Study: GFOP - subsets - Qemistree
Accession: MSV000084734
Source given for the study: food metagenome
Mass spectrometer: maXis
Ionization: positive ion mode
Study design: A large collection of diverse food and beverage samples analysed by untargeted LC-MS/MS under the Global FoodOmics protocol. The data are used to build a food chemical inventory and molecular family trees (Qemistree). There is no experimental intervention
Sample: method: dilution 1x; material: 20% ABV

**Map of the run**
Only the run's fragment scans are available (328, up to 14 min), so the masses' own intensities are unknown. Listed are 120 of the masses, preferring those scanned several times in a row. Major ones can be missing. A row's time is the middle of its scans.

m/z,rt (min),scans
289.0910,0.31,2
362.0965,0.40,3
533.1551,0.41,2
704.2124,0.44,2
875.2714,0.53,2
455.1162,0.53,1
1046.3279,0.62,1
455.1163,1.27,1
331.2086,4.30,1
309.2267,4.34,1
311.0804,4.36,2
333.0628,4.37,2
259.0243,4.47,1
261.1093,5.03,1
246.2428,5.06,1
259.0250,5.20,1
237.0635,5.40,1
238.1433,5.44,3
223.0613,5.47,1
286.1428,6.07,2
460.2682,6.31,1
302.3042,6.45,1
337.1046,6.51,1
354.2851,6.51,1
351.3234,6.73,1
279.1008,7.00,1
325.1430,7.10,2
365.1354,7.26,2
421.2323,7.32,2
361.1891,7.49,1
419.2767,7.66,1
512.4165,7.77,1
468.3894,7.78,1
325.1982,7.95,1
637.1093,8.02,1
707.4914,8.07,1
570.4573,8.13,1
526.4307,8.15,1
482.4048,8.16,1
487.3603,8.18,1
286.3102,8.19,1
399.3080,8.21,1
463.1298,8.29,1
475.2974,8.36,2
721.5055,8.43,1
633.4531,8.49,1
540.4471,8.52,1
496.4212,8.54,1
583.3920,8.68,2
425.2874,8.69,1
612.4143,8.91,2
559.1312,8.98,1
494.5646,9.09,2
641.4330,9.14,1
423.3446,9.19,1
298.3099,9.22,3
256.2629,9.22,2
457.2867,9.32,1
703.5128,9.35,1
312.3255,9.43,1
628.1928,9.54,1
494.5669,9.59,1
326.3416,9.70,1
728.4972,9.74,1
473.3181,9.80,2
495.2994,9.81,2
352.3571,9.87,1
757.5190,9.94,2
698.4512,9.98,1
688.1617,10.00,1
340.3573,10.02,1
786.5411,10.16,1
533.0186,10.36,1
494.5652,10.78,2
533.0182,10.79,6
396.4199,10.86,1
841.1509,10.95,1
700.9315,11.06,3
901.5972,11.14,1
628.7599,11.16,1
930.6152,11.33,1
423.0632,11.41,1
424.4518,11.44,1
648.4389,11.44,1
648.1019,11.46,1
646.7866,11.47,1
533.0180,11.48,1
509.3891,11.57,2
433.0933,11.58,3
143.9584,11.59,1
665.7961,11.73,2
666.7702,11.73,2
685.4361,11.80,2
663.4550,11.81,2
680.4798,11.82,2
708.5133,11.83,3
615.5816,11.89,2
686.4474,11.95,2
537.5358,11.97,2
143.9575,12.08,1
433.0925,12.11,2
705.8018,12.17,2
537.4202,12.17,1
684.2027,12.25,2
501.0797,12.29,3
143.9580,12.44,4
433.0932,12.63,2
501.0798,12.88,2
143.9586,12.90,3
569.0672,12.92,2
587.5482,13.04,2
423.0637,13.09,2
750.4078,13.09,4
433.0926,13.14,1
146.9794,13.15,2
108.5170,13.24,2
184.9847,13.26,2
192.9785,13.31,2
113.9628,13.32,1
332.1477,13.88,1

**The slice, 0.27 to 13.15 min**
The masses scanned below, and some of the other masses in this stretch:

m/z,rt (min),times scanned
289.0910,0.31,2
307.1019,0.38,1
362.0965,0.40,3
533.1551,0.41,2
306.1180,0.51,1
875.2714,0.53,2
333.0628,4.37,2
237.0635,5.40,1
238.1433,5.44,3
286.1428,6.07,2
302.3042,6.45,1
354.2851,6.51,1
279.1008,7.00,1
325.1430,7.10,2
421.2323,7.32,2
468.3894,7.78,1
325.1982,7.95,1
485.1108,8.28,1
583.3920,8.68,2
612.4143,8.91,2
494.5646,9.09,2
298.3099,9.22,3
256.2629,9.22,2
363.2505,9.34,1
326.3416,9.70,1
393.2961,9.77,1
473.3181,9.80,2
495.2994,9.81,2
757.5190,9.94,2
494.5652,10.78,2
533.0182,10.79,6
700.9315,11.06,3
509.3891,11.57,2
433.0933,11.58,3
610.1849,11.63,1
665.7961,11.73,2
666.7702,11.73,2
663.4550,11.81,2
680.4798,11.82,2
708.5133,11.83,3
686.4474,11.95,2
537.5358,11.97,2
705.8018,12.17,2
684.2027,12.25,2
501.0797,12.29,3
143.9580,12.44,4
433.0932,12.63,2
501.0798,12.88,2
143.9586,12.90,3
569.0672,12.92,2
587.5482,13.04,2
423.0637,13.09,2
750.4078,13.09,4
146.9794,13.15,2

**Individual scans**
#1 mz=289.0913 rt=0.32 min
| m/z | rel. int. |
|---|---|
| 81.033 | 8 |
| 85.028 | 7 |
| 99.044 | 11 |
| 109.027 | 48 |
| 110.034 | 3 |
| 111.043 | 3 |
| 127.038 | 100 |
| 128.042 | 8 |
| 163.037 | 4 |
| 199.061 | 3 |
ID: Assigned ions: 127.038 C6H7O3+, 109.027 C6H5O2+, 99.044 C5H7O2+. Ion formula C12H17O8+; adduct and structure open. (p = 1.00)

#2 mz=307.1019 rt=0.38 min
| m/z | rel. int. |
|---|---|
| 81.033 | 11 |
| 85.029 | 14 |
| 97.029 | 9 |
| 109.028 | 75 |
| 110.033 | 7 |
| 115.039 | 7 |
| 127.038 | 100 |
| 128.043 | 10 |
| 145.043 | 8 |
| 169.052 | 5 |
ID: Assigned product ions: 127.038 C6H7O3+, 109.028 C6H5O2+, 85.029 C4H5O2+. Ion formula C12H19O9+; adduct and structure open. (p = 0.98)

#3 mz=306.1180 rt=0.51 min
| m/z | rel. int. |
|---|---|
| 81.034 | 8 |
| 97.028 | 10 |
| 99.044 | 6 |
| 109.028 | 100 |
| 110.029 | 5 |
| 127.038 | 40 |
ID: Likely formula C12H16O8 ([M+NH4]+, ion C12H20NO8+). (p = 0.98).
Ranked candidates for C12H16O8 [M+NH4]+: 23% O=Cc1ccc(COC2OC(CO)C(O)C(O)C2O)o1; 8% OCc1ccc(C2OCC3OC(O)C(O)C(O)C3O2)o1 (in silico); 69% none of these

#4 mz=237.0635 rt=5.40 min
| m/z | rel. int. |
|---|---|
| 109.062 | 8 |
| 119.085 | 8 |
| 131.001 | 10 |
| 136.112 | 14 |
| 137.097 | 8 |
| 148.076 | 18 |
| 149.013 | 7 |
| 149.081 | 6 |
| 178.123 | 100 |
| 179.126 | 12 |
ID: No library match. No confident formula.

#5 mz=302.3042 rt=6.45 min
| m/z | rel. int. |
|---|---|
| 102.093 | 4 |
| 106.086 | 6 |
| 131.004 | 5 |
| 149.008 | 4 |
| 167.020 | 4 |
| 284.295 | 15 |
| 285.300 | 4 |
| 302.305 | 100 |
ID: Ion formula C18H40NO2+; adduct and structure open. (p = 1.00)

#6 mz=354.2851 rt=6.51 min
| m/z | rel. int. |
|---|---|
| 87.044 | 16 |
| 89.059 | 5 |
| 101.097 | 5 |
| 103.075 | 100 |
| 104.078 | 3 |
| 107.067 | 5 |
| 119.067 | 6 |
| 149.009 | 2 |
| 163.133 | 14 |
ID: Assigned product ions: 103.075 C5H11O2+, 87.044 C4H7O2+. Ion formula probably C17H40NO6+. (p = 0.68). Likely class: Organooxygen compounds.
Ranked candidates for C17H36O6 [M+NH4]+: 50% CCCCOCCOCCOCOCCOCCOCCCC; 50% none of these

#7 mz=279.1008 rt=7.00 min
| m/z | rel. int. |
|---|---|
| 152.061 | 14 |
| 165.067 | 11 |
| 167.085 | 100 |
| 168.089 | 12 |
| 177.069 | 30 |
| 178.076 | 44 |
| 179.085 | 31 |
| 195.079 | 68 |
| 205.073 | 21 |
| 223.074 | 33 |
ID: Assigned product ions: 223.074 C15H11O2+, 195.079 C14H11O+, 179.085 C14H11+, 167.085 C13H11+. Ion formula C18H15O3+; adduct and structure open. (p = 1.00).
Ranked candidates for C18H14O3 [M+H]+: 29% 2-ethoxy-3-phenylnaphthalene-1,4-dione, CCOC1=C(c2ccccc2)C(=O)c2ccccc2C1=O; 71% none of these

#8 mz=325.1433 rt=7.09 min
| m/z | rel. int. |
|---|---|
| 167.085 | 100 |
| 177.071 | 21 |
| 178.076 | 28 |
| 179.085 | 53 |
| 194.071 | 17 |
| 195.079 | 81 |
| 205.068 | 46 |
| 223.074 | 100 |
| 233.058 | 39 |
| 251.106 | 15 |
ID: Assigned product ions: 251.106 C17H15O2+, 223.074 C15H11O2+, 195.079 C14H11O+, 179.085 C14H11+, 167.085 C13H11+. Likely formula C20H20O4 ([M+H]+, ion C20H21O4+). (p = 0.96).
Ranked candidates for C20H20O4 [M+H]+: 34% diethyl (E)-2,3-diphenylbut-2-enedioate, CCOC(=O)C(=C(C(=O)OCC)c1ccccc1)c1ccccc1; 66% none of these

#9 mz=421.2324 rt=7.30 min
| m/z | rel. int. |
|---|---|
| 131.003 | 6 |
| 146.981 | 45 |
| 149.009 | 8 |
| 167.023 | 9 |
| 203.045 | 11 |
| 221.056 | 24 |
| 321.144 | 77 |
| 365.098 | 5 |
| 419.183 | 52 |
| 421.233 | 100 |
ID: Peaks explained: 321.144 C12H27NaO6P+, 146.981 C2H5NaO4P+. Best structure, with high confidence: Tri(butoxyethyl)phosphate, CCCCOCCOP(=O)(OCCOCCCC)OCCOCCCC (C18H39O7P, [M+Na]+). (p = 0.91). Likely class: Organic phosphoric acids and derivatives.
Ranked candidates for C18H39O7P [M+Na]+: 91% Tri(butoxyethyl)phosphate, CCCCOCCOP(=O)(OCCOCCCC)OCCOCCCC; 9% none of these

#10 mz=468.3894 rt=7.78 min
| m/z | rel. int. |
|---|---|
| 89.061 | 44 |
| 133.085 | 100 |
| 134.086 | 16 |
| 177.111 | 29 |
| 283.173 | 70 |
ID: Likely formula C24H50O7 ([M+NH4]+, ion C24H54NO7+). (p = 0.99). Likely class: Organooxygen compounds.
Ranked candidates for C24H50O7 [M+NH4]+: 46% Hexaethylene glycol monododecyl ether, CCCCCCCCCCCCOCCOCCOCCOCCOCCOCCO; 54% none of these

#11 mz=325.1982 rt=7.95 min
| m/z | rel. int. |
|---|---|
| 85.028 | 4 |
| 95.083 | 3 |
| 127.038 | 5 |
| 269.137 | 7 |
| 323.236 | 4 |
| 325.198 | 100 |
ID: Fragments: 127.038 C6H7O3+, 85.028 C4H5O2+. Ion formula probably C16H30NaO5+. (p = 0.84).
Ranked candidates for C16H30O5 [M+Na]+: 7% 10-(2-butoxyethoxy)-10-oxodecanoic acid, CCCCOCCOC(=O)CCCCCCCCC(=O)O; 4% dibutyl 2-butoxybutanedioate, CCCCOC(=O)CC(OCCCC)C(=O)OCCCC; 89% none of these

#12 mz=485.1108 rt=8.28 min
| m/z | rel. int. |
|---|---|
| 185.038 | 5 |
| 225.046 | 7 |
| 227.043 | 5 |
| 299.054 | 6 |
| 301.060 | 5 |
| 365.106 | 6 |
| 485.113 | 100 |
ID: Ion formula C23H21F3N2NaO3S+; adduct and structure open. This ion alone may not settle the call. (p = 0.90)

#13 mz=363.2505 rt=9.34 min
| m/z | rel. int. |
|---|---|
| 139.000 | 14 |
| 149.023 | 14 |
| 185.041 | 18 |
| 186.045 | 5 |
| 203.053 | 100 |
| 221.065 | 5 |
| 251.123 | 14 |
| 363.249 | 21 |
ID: Peaks explained: 251.123 C12H20NaO4+, 139.000 C4H4NaO4+. Ion formula probably C20H36NaO4+. Some main peaks are unassigned, so the spectrum may be mixed.

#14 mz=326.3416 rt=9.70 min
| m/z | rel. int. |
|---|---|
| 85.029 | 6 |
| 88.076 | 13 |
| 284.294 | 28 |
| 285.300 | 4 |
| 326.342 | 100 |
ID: Ion formula probably C21H44NO+. (p = 0.77)

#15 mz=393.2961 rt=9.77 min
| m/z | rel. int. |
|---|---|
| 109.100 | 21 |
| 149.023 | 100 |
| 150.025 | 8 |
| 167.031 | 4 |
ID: Fragment formulas: 167.031 C6H8NaO4+, 109.100 C8H13+. Likely formula C22H42O4 ([M+Na]+, ion C22H42NaO4+).

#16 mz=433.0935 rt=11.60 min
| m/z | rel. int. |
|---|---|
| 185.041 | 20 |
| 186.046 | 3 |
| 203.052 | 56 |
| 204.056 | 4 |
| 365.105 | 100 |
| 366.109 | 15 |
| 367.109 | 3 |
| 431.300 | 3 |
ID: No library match. Tentative formulas, best first: C21H21O8S+ 0.21.

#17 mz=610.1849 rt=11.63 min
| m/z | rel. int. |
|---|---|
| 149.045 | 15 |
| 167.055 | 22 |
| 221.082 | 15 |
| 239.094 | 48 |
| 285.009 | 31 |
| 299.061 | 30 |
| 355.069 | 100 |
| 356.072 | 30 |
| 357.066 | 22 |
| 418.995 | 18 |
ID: Reads as siloxane background ion. (p = 0.95)

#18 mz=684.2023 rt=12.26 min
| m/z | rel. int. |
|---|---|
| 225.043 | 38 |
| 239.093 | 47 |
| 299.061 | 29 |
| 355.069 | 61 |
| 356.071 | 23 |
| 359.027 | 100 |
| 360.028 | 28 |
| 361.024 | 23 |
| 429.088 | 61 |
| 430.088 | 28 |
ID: Reads as siloxane background ion. (p = 0.95)

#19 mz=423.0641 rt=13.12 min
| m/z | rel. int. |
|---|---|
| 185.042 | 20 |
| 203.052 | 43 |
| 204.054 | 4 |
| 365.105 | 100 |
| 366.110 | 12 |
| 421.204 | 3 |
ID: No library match. Tentative formulas, best first: C14H21ClNaO11+ 0.08.

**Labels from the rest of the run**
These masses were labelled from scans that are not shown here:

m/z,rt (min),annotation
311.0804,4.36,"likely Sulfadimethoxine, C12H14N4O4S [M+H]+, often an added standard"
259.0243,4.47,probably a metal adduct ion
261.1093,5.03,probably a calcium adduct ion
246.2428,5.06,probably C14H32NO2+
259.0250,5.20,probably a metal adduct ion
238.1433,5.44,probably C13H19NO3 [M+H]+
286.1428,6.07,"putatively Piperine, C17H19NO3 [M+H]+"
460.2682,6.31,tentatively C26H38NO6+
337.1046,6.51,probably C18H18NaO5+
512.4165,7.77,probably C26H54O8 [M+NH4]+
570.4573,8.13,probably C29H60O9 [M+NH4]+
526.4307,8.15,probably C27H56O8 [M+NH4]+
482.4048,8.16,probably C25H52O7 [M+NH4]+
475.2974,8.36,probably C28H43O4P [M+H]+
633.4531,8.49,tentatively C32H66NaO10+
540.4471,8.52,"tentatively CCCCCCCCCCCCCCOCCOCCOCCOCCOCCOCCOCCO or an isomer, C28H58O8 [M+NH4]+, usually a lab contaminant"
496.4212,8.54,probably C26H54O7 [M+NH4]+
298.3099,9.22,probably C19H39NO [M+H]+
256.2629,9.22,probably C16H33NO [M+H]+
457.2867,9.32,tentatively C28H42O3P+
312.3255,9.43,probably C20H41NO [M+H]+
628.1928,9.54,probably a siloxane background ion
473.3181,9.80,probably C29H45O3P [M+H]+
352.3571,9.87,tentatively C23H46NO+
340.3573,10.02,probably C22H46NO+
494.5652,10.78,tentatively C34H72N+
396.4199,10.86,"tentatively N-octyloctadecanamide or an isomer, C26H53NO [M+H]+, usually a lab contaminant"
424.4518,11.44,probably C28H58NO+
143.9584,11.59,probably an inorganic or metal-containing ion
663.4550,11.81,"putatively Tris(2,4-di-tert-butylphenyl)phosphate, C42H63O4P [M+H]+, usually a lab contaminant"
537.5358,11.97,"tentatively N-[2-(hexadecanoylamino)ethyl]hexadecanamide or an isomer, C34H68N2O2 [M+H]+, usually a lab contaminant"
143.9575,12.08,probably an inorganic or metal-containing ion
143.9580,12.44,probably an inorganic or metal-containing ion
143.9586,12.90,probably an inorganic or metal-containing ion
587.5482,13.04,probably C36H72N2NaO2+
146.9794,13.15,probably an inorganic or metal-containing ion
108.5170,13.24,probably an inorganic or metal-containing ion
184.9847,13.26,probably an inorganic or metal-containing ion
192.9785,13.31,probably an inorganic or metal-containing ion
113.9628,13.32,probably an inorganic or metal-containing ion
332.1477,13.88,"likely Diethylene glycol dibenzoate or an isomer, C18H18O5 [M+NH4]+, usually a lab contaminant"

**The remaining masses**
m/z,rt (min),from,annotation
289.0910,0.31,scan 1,C12H17O8+
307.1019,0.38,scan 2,C12H19O9+
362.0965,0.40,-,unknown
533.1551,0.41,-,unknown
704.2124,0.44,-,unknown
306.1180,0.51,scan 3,probably C12H16O8 [M+NH4]+
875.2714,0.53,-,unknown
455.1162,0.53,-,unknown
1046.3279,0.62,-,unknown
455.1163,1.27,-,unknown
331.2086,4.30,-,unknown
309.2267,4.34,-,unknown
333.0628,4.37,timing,"probably [M+Na]+ of the molecule that gives 311.0804 (likely Sulfadimethoxine), often an added standard"
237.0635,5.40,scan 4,unknown
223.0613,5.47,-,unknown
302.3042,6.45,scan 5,C18H40NO2+
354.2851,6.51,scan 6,tentatively C17H40NO6+
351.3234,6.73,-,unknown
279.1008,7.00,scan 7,C18H15O3+
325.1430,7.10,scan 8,probably C20H20O4 [M+H]+
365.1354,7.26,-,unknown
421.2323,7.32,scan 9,"Tri(butoxyethyl)phosphate, C18H39O7P [M+Na]+, usually a lab contaminant"
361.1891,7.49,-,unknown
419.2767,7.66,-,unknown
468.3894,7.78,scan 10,probably C24H50O7 [M+NH4]+
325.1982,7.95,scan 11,tentatively C16H30NaO5+
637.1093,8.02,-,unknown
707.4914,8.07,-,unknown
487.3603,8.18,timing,probably [M+Na]+ of the molecule that gives 482.4048 (C25H52O7)
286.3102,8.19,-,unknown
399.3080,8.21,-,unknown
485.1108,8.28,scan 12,probably C23H21F3N2NaO3S+
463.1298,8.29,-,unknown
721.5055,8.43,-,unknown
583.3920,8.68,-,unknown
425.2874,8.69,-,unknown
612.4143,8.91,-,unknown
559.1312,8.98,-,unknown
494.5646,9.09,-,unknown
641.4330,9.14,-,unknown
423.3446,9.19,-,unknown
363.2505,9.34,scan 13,tentatively C20H36NaO4+ (the spectrum may be mixed)
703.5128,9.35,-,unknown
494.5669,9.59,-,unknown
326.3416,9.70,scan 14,tentatively C21H44NO+
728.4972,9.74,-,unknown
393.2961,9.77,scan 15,probably C22H42O4 [M+Na]+
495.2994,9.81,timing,probably [M+Na]+ of the molecule that gives 473.3181 (C29H45O3P)
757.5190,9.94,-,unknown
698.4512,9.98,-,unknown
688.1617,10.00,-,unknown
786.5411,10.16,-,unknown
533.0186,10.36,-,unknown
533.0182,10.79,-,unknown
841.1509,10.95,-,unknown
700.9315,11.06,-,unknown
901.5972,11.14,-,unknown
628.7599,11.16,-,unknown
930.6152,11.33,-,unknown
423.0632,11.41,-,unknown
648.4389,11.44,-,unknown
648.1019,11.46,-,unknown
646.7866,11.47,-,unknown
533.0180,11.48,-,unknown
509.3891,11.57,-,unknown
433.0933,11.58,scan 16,unknown
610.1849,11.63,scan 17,probably a siloxane background ion
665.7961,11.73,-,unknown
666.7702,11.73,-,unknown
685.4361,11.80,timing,"probably [M+Na]+ of the molecule that gives 663.4550 (putatively Tris(2,4-di-tert-butylphenyl)phosphate), usually a lab contaminant"
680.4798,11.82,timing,"probably [M+NH4]+ of the molecule that gives 663.4550 (putatively Tris(2,4-di-tert-butylphenyl)phosphate), usually a lab contaminant"
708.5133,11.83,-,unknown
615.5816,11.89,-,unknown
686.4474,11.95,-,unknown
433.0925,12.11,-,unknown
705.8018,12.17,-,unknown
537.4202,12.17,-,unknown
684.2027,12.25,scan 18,probably a siloxane background ion
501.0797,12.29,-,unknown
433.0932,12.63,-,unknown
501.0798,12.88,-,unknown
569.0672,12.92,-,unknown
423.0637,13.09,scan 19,unknown
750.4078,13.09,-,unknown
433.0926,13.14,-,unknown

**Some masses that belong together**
- At 4.36 min, 2 masses probably come from one molecule, likely Sulfadimethoxine (C12H14N4O4S), often an added standard: 311.0804 [M+H]+ and 333.0628 [M+Na]+.
- At 8.16 min, 2 masses probably come from one molecule, C25H52O7: 482.4048 [M+NH4]+ and 487.3603 [M+Na]+.
- At 9.80 min, 2 masses probably come from one molecule, C29H45O3P: 473.3181 [M+H]+ and 495.2994 [M+Na]+.
- At 11.81 min, 3 masses probably come from one molecule, putatively Tris(2,4-di-tert-butylphenyl)phosphate (C42H63O4P), usually a lab contaminant: 663.4550 [M+H]+, 685.4361 [M+Na]+ and 680.4798 [M+NH4]+.